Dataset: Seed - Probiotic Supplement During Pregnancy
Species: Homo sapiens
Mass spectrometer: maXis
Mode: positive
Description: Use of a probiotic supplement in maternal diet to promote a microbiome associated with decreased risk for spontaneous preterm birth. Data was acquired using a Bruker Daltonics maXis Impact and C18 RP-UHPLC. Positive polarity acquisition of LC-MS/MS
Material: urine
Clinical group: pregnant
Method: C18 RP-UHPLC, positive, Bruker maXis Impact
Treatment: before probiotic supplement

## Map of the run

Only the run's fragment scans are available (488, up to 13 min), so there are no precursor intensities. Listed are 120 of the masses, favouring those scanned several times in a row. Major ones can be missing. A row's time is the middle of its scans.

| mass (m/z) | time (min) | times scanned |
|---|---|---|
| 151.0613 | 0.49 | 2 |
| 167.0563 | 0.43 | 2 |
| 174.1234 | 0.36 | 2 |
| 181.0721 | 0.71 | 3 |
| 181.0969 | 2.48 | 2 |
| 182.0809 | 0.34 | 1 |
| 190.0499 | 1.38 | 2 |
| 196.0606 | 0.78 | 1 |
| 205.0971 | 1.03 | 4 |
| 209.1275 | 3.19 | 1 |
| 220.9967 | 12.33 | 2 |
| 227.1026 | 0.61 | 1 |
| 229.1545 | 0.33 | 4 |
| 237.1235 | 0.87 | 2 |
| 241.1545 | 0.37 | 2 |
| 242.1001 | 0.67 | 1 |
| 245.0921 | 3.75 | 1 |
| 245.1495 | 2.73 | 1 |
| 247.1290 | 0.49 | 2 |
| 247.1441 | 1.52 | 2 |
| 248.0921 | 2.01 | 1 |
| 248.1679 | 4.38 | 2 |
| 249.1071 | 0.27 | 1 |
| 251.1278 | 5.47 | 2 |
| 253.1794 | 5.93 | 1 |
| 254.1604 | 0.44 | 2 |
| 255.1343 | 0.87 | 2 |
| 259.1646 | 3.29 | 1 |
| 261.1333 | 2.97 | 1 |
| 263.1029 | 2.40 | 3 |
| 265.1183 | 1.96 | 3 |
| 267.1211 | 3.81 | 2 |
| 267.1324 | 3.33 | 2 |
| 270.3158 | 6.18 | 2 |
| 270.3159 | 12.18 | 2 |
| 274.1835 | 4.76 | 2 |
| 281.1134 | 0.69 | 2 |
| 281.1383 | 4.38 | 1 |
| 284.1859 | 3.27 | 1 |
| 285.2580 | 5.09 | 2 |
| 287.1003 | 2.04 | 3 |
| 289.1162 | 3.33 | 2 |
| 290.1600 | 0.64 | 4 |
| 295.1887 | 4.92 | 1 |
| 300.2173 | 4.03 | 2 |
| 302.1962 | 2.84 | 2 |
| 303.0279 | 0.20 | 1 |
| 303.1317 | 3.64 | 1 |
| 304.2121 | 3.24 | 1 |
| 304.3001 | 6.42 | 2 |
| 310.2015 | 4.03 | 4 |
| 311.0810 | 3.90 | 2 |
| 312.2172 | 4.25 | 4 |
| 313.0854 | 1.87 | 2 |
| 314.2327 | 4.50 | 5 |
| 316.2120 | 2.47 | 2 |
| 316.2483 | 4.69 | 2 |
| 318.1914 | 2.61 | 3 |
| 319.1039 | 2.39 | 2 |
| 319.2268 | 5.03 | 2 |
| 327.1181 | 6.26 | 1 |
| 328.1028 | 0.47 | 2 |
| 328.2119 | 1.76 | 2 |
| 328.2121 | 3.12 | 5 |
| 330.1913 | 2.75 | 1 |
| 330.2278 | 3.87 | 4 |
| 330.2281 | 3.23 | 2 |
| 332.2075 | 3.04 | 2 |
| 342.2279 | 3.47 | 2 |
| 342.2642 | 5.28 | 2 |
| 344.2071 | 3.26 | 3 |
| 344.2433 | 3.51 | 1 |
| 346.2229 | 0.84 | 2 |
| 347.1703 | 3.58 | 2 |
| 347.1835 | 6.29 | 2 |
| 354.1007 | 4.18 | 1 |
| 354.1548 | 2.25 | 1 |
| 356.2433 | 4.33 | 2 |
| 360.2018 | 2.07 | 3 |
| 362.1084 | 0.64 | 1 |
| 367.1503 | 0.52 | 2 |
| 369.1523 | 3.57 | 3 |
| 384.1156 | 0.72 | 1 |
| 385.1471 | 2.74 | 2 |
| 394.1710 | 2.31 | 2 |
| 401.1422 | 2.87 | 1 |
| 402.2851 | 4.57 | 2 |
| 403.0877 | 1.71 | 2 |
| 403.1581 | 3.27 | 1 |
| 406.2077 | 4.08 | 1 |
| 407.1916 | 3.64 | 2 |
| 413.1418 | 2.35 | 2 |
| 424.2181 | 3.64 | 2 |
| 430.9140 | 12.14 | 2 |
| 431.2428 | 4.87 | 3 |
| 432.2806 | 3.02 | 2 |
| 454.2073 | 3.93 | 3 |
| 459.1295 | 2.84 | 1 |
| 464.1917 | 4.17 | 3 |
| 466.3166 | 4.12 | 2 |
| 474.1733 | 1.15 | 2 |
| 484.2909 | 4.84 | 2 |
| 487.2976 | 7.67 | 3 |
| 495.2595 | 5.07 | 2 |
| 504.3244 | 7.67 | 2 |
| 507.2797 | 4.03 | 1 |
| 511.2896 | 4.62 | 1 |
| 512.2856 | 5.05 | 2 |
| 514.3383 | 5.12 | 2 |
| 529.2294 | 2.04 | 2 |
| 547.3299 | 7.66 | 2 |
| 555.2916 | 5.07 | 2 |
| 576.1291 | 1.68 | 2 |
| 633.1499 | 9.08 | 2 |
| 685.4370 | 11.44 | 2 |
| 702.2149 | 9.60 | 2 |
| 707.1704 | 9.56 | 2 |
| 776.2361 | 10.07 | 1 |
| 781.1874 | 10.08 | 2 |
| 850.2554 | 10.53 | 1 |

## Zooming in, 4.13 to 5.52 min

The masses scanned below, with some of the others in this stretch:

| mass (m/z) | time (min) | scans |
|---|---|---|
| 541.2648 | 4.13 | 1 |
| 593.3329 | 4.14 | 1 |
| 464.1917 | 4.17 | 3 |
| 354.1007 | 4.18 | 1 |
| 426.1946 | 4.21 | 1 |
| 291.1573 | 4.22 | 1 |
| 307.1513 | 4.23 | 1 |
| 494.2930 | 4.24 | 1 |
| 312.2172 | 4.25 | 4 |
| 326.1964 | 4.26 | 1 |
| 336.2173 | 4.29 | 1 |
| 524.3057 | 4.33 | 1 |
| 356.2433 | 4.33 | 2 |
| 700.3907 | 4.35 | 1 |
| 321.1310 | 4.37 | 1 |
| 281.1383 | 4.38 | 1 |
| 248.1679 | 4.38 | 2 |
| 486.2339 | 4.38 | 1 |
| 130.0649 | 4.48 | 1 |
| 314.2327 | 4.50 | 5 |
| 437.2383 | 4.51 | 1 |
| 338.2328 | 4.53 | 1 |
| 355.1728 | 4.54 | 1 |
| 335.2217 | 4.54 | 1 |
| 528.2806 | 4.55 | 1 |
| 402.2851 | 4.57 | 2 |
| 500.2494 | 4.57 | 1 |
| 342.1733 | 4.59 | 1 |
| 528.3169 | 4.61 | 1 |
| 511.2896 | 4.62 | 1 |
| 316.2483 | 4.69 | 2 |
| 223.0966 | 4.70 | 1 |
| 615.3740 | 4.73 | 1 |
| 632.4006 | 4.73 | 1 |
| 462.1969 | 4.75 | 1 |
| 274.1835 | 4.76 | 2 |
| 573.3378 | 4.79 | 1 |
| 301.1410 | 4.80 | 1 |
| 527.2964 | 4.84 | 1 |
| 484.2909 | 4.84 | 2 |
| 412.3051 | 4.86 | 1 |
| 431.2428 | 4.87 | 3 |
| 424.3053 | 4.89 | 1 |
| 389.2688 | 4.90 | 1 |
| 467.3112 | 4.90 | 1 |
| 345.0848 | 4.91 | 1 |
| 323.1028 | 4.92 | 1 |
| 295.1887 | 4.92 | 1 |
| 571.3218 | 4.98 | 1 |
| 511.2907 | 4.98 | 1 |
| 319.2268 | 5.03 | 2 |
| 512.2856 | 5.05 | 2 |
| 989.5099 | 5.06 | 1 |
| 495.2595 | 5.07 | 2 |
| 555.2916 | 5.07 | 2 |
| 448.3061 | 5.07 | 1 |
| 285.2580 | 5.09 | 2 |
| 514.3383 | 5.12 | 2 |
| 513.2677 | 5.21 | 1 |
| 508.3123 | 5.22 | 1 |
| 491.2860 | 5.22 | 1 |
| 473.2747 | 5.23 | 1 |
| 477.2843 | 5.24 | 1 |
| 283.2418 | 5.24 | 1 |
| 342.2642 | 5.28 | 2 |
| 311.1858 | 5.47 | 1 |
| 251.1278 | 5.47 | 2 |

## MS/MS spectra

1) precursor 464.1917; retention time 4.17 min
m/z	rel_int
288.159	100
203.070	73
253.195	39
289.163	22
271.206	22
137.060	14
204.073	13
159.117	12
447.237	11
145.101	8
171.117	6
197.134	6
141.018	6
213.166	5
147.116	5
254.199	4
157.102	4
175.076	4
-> Ion C23H30NO9+, likely [M+H]+ of C23H29NO9; structure open. Likely class: Organooxygen compounds.
Peak formulas, by exact mass: 288.159: C17H22NO3+; 271.206: C19H27O+; 253.195: C19H25+; 203.070: C12H11O3+; 175.076: C11H11O2+; 171.117: C13H15+; 159.117: C12H15+; 147.116: C11H15+; 145.101: C11H13+; 141.018: C6H5O4+; 137.060: C8H9O2+
Ranked candidates for C23H29NO9 [M+H]+: COc1cc(C=CC=CC(=O)N2CCCCC2)ccc1OC1OC(C(=O)O)C(O)C(O)C1O (in silico) 20%; something else 80%

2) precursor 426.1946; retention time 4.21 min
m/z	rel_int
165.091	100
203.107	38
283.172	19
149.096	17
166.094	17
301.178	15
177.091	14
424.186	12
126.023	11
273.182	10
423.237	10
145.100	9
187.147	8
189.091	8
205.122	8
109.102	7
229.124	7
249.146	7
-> Composition C21H32NO6S+; not identified further.
Peak formulas, by exact mass: 283.172: C16H27O2S+; 205.122: C13H17O2+; 203.107: C13H15O2+; 189.091: C12H13O2+; 177.091: C11H13O2+; 165.091: C10H13O2+; 149.096: C10H13O+; 145.100: C11H13+

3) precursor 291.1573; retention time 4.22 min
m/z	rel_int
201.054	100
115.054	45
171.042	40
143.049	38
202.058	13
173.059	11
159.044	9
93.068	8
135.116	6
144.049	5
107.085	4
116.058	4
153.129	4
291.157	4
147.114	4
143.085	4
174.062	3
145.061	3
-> Small ions: 143.049 C10H7O+, 115.054 C9H7+.

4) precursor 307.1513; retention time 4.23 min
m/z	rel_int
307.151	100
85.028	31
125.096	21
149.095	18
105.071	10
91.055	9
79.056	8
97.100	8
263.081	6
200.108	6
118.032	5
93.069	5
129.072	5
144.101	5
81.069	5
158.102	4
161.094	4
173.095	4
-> Small ions: 125.096 C8H13O+, 93.069 C7H9+, 91.055 C7H7+, 85.028 C4H5O2+, 81.069 C6H9+. Possible markers: 91.055 (benzyl or tropylium).

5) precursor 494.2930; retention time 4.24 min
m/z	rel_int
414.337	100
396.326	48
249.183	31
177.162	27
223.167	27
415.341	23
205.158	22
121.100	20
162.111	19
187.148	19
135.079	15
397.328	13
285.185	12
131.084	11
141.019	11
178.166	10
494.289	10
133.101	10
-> Best ion formula, uncertain: C27H44NO5S+.
Peak formulas, by exact mass: 494.289: C27H44NO5S+ (precursor); 414.337: C27H44NO2+ (loss of SO3); 396.326: C27H42NO+ (loss of H2O4S); 285.185: C19H25O2+; 205.158: C14H21O+; 187.148: C14H19+; 162.111: C7H16NO3+; 141.019: C6H5O4+; 135.079: C9H11O+; 133.101: C10H13+

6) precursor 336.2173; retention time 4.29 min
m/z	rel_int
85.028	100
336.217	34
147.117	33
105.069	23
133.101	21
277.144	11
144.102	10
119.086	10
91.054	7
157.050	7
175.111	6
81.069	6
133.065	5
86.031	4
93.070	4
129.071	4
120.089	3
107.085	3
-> Tentatively the lipid CAR 12:4 (C19H29NO4, [M+H]+).
Peak formulas, by exact mass: 336.217: C19H30NO4+ (precursor); 175.111: C12H15O+; 157.050: C7H9O4+; 147.117: C11H15+; 144.102: C7H14NO2+; 133.101: C10H13+; 133.065: C9H9O+; 119.086: C9H11+; 105.069: C8H9+; 91.054: C7H7+; 85.028: C4H5O2+; 81.069: C6H9+

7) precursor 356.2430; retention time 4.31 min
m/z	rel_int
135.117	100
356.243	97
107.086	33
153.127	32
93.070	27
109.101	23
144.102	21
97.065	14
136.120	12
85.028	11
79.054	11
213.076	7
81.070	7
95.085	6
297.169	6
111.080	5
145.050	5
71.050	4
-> Ion C19H34NO5+, likely [M+H]+ of C19H33NO5; structure open.
Peak formulas, by exact mass: 356.243: C19H34NO5+ (precursor); 297.169: C16H25O5+ (loss of C3H9N); 213.076: C10H13O5+; 153.127: C10H17O+; 145.050: C6H9O4+; 144.102: C7H14NO2+; 135.117: C10H15+; 111.080: C7H11O+; 109.101: C8H13+; 107.086: C8H11+; 97.065: C6H9O+; 95.085: C7H11+; 93.070: C7H9+; 85.028: C4H5O2+; 81.070: C6H9+; 79.054: C6H7+; 71.050: C4H7O+

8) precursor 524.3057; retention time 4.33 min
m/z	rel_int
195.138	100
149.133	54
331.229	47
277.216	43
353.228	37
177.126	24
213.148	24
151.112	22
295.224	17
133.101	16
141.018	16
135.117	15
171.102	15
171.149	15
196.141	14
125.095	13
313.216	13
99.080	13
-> Ion C24H46NO11+, likely [M+NH4]+ of C24H42O11; structure open. Likely class: Fatty Acyls.
Peak formulas, by exact mass: 313.216: C21H29O2+; 277.216: C18H29O2+; 213.148: C12H21O3+; 195.138: C12H19O2+; 171.102: C9H15O3+; 151.112: C10H15O+; 149.133: C11H17+; 141.018: C6H5O4+; 135.117: C10H15+; 133.101: C10H13+; 125.095: C8H13O+; 99.080: C6H11O+

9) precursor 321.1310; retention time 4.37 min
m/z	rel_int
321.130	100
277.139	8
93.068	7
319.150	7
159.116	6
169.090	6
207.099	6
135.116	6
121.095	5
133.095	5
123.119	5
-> Best ion formula, uncertain: C15H22NaO6+.

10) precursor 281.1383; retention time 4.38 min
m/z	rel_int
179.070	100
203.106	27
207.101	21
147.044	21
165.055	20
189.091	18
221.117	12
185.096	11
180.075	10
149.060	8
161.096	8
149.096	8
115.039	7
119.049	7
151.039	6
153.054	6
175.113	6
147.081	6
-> Composition C15H21O5+; not identified further.
Peak formulas, by exact mass: 221.117: C13H17O3+ (loss of C2H4O2); 207.101: C12H15O3+ (loss of C3H6O2); 203.106: C13H15O2+ (loss of C2H6O3); 189.091: C12H13O2+ (loss of C3H8O3); 185.096: C13H13O+; 179.070: C10H11O3+; 165.055: C9H9O3+; 161.096: C11H13O+; 153.054: C8H9O3+; 151.039: C8H7O3+; 149.096: C10H13O+; 149.060: C9H9O2+; 147.081: C10H11O+; 147.044: C9H7O2+; 119.049: C8H7O+; 115.039: C5H7O3+

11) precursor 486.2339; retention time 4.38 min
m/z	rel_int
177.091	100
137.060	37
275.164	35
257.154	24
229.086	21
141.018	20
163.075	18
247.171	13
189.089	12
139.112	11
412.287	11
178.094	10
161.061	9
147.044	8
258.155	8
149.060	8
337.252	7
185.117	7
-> Ion C23H36NO10+, likely [M+NH4]+ of C23H32O10; structure open.
Peak formulas, by exact mass: 275.164: C17H23O3+; 257.154: C17H21O2+; 229.086: C14H13O3+; 185.117: C10H17O3+; 177.091: C11H13O2+; 163.075: C10H11O2+; 149.060: C9H9O2+; 147.044: C9H7O2+; 141.018: C6H5O4+; 139.112: C9H15O+; 137.060: C8H9O2+

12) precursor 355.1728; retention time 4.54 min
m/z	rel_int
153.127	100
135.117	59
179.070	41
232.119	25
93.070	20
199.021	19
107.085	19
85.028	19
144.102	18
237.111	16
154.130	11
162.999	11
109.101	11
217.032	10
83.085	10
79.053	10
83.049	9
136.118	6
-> Tentatively CC1CCC(C(C)C)C(OC2OC(C(=O)O)C(O)C(O)C2O)C1 or a related isomer (C16H28O7, [M+Na]+). A better scan would help confirm this.
Peak formulas, by exact mass: 237.111: C13H17O4+; 217.032: C6H10NaO7+; 199.021: C6H8NaO6+; 179.070: C10H11O3+; 153.127: C10H17O+; 135.117: C10H15+; 109.101: C8H13+; 107.085: C8H11+; 93.070: C7H9+; 85.028: C4H5O2+; 83.085: C6H11+; 83.049: C5H7O+

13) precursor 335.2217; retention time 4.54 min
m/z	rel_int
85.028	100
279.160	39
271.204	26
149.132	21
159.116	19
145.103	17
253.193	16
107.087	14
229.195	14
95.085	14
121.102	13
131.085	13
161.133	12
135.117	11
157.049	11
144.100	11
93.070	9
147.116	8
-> Composition C20H31O4+; not identified further.
Peak formulas, by exact mass: 229.195: C17H25+; 161.133: C12H17+; 159.116: C12H15+; 157.049: C7H9O4+; 149.132: C11H17+; 147.116: C11H15+; 135.117: C10H15+; 131.085: C10H11+; 121.102: C9H13+; 95.085: C7H11+; 93.070: C7H9+; 85.028: C4H5O2+

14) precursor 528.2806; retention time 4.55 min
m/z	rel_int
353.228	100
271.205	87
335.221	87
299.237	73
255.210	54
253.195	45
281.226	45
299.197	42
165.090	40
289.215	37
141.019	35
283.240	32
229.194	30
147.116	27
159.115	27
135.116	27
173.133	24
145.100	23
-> Composition C26H42NO10+; not identified further.
Peak formulas, by exact mass: 335.221: C20H31O4+; 299.237: C21H31O+; 289.215: C19H29O2+; 281.226: C21H29+; 271.205: C19H27O+; 255.210: C19H27+; 253.195: C19H25+; 229.194: C17H25+; 173.133: C13H17+; 165.090: C10H13O2+; 147.116: C11H15+; 145.100: C11H13+; 141.019: C6H5O4+; 135.116: C10H15+

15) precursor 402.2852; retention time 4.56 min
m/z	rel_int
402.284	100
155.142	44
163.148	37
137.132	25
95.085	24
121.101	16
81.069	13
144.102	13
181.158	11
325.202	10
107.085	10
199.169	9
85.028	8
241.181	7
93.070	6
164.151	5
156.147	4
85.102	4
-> Ion C21H40NO6+, likely [M+H]+ of C21H39NO6; structure open.
Peak formulas, by exact mass: 402.284: C21H40NO6+ (precursor); 199.169: C12H23O2+; 181.158: C12H21O+; 163.148: C12H19+; 155.142: C10H19O+; 144.102: C7H14NO2+; 137.132: C10H17+; 121.101: C9H13+; 107.085: C8H11+; 95.085: C7H11+; 93.070: C7H9+; 85.102: C6H13+; 85.028: C4H5O2+; 81.069: C6H9+

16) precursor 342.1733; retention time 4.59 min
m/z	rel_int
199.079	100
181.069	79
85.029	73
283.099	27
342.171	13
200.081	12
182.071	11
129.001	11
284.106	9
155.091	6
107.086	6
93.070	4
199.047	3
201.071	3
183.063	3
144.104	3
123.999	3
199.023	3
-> Precursor loses C3H9N to 283.099. Small ions: 85.029 C4H5O2+.

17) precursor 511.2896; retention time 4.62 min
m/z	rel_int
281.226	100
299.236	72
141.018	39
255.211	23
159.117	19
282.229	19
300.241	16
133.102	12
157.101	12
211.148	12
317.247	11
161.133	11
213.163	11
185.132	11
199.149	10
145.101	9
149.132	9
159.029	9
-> Ion C27H43O9+, likely [M+H]+ of C27H42O9; structure open. Likely class: Steroids and steroid derivatives.
Peak formulas, by exact mass: 317.247: C21H33O2+; 299.236: C21H31O+; 281.226: C21H29+; 255.211: C19H27+; 213.163: C16H21+; 211.148: C16H19+; 199.149: C15H19+; 185.132: C14H17+; 161.133: C12H17+; 159.117: C12H15+; 159.029: C6H7O5+; 157.101: C12H13+; 149.132: C11H17+; 145.101: C11H13+; 141.018: C6H5O4+

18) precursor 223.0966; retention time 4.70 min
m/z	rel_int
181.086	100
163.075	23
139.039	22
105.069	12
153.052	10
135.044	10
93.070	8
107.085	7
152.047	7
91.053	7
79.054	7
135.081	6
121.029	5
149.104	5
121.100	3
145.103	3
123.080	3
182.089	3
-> Composition C12H15O4+; not identified further. Likely class: Fatty Acyls.
Peak formulas, by exact mass: 181.086: C10H13O3+ (loss of C2H2O); 163.075: C10H11O2+ (loss of C2H4O2); 139.039: C7H7O3+ (loss of C5H8O); 135.081: C9H11O+ (loss of C3H4O3); 135.044: C8H7O2+ (loss of C4H8O2); 121.029: C7H5O2+; 107.085: C8H11+; 105.069: C8H9+; 93.070: C7H9+; 91.053: C7H7+; 79.054: C6H7+

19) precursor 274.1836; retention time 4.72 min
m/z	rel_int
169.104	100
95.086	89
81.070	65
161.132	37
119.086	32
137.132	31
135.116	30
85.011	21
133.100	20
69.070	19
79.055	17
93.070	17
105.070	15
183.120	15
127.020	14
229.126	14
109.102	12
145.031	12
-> Best ion formula, uncertain: C14H28NO2S+.
Peak formulas, by exact mass: 229.126: C12H21O2S+ (loss of C2H7N); 183.120: C11H19S+ (loss of C3H9NO2); 169.104: C10H17S+; 161.132: C12H17+; 145.031: C6H9O2S+; 137.132: C10H17+; 135.116: C10H15+; 133.100: C10H13+; 127.020: C6H7OS+; 119.086: C9H11+; 109.102: C8H13+; 105.070: C8H9+; 95.086: C7H11+; 93.070: C7H9+; 85.011: C4H5S+; 81.070: C6H9+; 79.055: C6H7+; 69.070: C5H9+

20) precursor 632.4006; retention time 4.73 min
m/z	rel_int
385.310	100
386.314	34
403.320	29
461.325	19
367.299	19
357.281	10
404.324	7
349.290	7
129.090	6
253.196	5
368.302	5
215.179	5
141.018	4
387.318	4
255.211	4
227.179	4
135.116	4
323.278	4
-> Composition C32H58NO11+; not identified further. This ion alone may not settle the call. Some main peaks are unassigned, so the spectrum may be mixed.

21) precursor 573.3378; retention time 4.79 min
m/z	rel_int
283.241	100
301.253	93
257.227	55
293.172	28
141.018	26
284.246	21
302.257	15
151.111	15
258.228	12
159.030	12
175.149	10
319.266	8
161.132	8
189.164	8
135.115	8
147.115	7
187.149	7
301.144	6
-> Small ions: 161.132 C12H17+, 151.111 C10H15O+, 141.018 C6H5O4+.

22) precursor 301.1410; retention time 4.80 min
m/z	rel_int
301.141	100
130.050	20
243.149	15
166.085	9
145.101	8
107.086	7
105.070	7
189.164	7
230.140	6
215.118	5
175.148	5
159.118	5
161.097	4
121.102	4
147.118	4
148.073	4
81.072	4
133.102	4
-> Best ion formula, uncertain: C16H22NaO4+.

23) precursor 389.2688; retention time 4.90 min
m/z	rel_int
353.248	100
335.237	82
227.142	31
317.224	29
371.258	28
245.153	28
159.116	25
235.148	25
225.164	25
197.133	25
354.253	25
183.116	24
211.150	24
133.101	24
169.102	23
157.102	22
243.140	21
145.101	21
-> [M+H-H2O]+ of C24H38O5, probably 7-Ketodeoxycholic acid, CC(CCC(=O)O)C1CCC2C3C(=O)CC4CC(O)CCC4(C)C3CC(O)C12C. Likely class: Steroids and steroid derivatives.
Peak formulas, by exact mass: 371.258: C24H35O3+ (loss of H2O); 353.248: C24H33O2+ (loss of 2 H2O); 335.237: C24H31O+ (loss of 3 H2O); 245.153: C16H21O2+; 225.164: C17H21+; 197.133: C15H17+; 183.116: C14H15+; 159.116: C12H15+; 145.101: C11H13+; 133.101: C10H13+
Ranked candidates: 7-Ketodeoxycholic acid, CC(CCC(=O)O)C1CCC2C3C(=O)CC4CC(O)CCC4(C)C3CC(O)C12C as [M+H-H2O]+ 74%; 9(11),(5beta)-Cholenic acid-3alpha-ol-12-one, CC(CCC(=O)O)C1CCC2C3CCC4CC(O)CCC4(C)C3=CC(=O)C12C as [M+H]+ 4%; something else 22%

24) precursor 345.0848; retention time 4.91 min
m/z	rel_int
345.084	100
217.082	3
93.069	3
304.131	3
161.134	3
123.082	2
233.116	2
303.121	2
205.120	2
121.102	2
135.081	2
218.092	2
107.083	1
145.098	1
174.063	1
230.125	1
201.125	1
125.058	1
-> Composition C18H14N2NaO4+; not identified further. This ion alone may not settle the call.

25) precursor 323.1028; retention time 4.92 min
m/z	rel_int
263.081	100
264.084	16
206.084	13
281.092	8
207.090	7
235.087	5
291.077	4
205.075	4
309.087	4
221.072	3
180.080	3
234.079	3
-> [M+H]+ of C18H14N2O4; best candidate, uncertain: COC(=O)c1cc2c([nH]c3ccccc32)c(-c2ccc(CO)o2)n1.
Peak formulas, by exact mass: 291.077: C17H11N2O3+ (loss of CH4O); 281.092: C16H13N2O3+ (loss of C2H2O); 263.081: C16H11N2O2+ (loss of C2H4O2); 235.087: C15H11N2O+ (loss of C3H4O3); 206.084: C14H10N2+•
Ranked candidates for C18H14N2O4 [M+H]+: COC(=O)c1cc2c([nH]c3ccccc32)c(-c2ccc(CO)o2)n1 63%; something else 37%

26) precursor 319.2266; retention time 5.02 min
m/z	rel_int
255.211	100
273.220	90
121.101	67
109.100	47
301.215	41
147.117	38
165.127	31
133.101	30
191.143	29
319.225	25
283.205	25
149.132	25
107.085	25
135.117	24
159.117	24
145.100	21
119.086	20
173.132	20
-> Composition C20H31O3+; not identified further. Likely class: Prenol lipids.
Peak formulas, by exact mass: 319.225: C20H31O3+ (precursor); 301.215: C20H29O2+ (loss of H2O); 283.205: C20H27O+ (loss of 2 H2O); 255.211: C19H27+ (loss of CH2O2 + H2O); 191.143: C13H19O+; 173.132: C13H17+; 165.127: C11H17O+; 159.117: C12H15+; 149.132: C11H17+; 147.117: C11H15+; 145.100: C11H13+; 135.117: C10H15+; 133.101: C10H13+; 121.101: C9H13+; 119.086: C9H11+; 109.100: C8H13+; 107.085: C8H11+

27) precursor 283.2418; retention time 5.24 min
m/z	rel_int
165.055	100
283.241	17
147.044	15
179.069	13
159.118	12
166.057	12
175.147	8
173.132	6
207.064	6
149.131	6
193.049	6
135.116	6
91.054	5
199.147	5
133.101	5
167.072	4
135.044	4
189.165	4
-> Composition C21H31+; not identified further. A better scan would help confirm this. Some main peaks are unassigned, so the spectrum may be mixed.

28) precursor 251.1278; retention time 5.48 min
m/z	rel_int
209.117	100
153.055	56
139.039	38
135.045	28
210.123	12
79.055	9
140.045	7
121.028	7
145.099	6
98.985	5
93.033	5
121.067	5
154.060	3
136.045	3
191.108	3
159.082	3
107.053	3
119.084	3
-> Ion C14H19O4+, likely [M+H]+ of C14H18O4; structure open.
Peak formulas, by exact mass: 209.117: C12H17O3+ (loss of C2H2O); 153.055: C8H9O3+ (loss of C6H10O); 139.039: C7H7O3+; 135.045: C8H7O2+; 121.028: C7H5O2+; 93.033: C6H5O+; 79.055: C6H7+

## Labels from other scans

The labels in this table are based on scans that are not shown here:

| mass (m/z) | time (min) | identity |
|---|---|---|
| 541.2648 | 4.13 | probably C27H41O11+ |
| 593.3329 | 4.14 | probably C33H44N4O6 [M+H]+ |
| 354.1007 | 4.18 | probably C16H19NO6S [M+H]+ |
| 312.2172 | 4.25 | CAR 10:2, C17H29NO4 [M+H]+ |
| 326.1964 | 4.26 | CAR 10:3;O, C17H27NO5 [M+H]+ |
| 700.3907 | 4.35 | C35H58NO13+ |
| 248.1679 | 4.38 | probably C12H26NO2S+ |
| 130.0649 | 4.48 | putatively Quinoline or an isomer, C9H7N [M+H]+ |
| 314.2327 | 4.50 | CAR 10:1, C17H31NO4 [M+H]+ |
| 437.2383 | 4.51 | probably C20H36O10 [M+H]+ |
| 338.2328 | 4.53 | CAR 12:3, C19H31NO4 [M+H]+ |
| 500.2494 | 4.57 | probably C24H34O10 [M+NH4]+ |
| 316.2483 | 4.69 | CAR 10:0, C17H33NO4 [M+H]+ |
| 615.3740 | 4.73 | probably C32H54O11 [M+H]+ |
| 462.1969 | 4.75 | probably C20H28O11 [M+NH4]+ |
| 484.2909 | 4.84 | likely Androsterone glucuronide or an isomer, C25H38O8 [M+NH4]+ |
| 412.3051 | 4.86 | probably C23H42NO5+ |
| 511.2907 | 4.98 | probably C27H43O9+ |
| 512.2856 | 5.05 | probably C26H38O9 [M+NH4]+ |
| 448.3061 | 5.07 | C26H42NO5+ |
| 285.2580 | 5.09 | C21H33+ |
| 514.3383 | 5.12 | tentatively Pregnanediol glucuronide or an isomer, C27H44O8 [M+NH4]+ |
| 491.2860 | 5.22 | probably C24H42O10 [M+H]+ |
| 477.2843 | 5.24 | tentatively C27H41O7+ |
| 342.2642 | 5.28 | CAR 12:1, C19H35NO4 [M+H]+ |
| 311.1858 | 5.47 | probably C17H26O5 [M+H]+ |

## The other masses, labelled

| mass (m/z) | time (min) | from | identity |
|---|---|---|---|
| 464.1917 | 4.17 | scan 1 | probably C23H29NO9 [M+H]+ |
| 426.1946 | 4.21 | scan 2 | C21H32NO6S+ |
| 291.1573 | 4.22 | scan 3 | no label |
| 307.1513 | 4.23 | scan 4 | no label |
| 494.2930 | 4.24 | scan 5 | tentatively C27H44NO5S+ |
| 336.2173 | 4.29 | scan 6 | tentatively CAR 12:4, C19H29NO4 [M+H]+ |
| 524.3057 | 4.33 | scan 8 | probably C24H42O11 [M+NH4]+ |
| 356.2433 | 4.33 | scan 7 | probably C19H33NO5 [M+H]+ |
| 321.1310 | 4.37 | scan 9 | tentatively C15H22NaO6+ |
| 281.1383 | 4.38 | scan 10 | C15H21O5+ |
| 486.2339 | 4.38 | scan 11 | probably C23H32O10 [M+NH4]+ |
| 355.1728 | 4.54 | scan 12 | tentatively CC1CCC(C(C)C)C(OC2OC(C(=O)O)C(O)C(O)C2O)C1 or an isomer, C16H28O7 [M+Na]+ |
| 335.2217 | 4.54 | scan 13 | C20H31O4+ |
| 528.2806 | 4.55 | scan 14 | C26H42NO10+ |
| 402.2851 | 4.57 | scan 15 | probably C21H39NO6 [M+H]+ |
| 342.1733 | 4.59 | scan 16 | no label |
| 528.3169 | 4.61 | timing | probably [M+NH4]+ of the molecule that gives 511.2896 (C27H42O9) |
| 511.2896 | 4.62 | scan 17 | probably C27H42O9 [M+H]+ |
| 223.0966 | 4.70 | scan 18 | C12H15O4+ |
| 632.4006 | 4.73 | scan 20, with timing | probably [M+NH4]+ of the molecule that gives 615.3740 (C32H54O11) |
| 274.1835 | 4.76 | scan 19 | tentatively C14H28NO2S+ |
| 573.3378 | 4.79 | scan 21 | no label |
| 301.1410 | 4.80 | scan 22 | tentatively C16H22NaO4+ |
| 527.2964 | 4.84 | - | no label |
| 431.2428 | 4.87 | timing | probably [M+H-2H2O]+ of the molecule that gives 484.2909 (likely Androsterone glucuronide or an isomer) |
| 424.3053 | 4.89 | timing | probably [M+NH4]+ of the molecule that gives 389.2688 (likely 7-Ketodeoxycholic acid) |
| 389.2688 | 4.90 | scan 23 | likely 7-Ketodeoxycholic acid, C24H38O5 [M+H-H2O]+ |
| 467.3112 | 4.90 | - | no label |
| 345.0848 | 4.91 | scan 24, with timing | probably [M+Na]+ of the molecule that gives 323.1028 (C18H14N2O4) |
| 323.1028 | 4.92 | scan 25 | tentatively COC(=O)c1cc2c([nH]c3ccccc32)c(-c2ccc(CO)o2)n1, C18H14N2O4 [M+H]+ |
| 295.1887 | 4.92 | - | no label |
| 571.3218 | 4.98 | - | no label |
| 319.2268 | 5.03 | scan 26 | C20H31O3+ |
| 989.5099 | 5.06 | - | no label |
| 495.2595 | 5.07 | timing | probably [M+H]+ of the molecule that gives 512.2856 (C26H38O9) |
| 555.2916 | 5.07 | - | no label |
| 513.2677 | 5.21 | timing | probably [M+Na]+ of the molecule that gives 491.2860 (C24H42O10) |
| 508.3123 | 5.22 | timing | probably [M+NH4]+ of the molecule that gives 491.2860 (C24H42O10) |
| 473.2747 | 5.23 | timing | probably [M+H-H2O]+ of the molecule that gives 491.2860 (C24H42O10) |
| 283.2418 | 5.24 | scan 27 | probably C21H31+ (the spectrum may be mixed) |
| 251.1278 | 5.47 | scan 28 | probably C14H18O4 [M+H]+ |

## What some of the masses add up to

- At 4.62 min, 2 masses probably come from one molecule, C27H42O9: 511.2896 [M+H]+ and 528.3169 [M+NH4]+.
- At 4.73 min, 2 masses probably come from one molecule, C32H54O11: 615.3740 [M+H]+ and 632.4006 [M+NH4]+.
- At 4.84 min, 2 masses probably come from one molecule, likely Androsterone glucuronide or an isomer (C25H38O8): 484.2909 [M+NH4]+ and 431.2428 [M+H-2H2O]+.
- At 4.90 min, 2 masses probably come from one molecule, likely 7-Ketodeoxycholic acid (C24H38O5): 389.2688 [M+H-H2O]+ and 424.3053 [M+NH4]+.
- At 4.92 min, 2 masses probably come from one molecule, tentatively COC(=O)c1cc2c([nH]c3ccccc32)c(-c2ccc(CO)o2)n1 (C18H14N2O4): 323.1028 [M+H]+ and 345.0848 [M+Na]+.
- At 5.05 min, 2 masses probably come from one molecule, C26H38O9: 512.2856 [M+NH4]+ and 495.2595 [M+H]+.
- At 5.22 min, 4 masses probably come from one molecule, C24H42O10: 491.2860 [M+H]+, 513.2677 [M+Na]+, 508.3123 [M+NH4]+ and 473.2747 [M+H-H2O]+.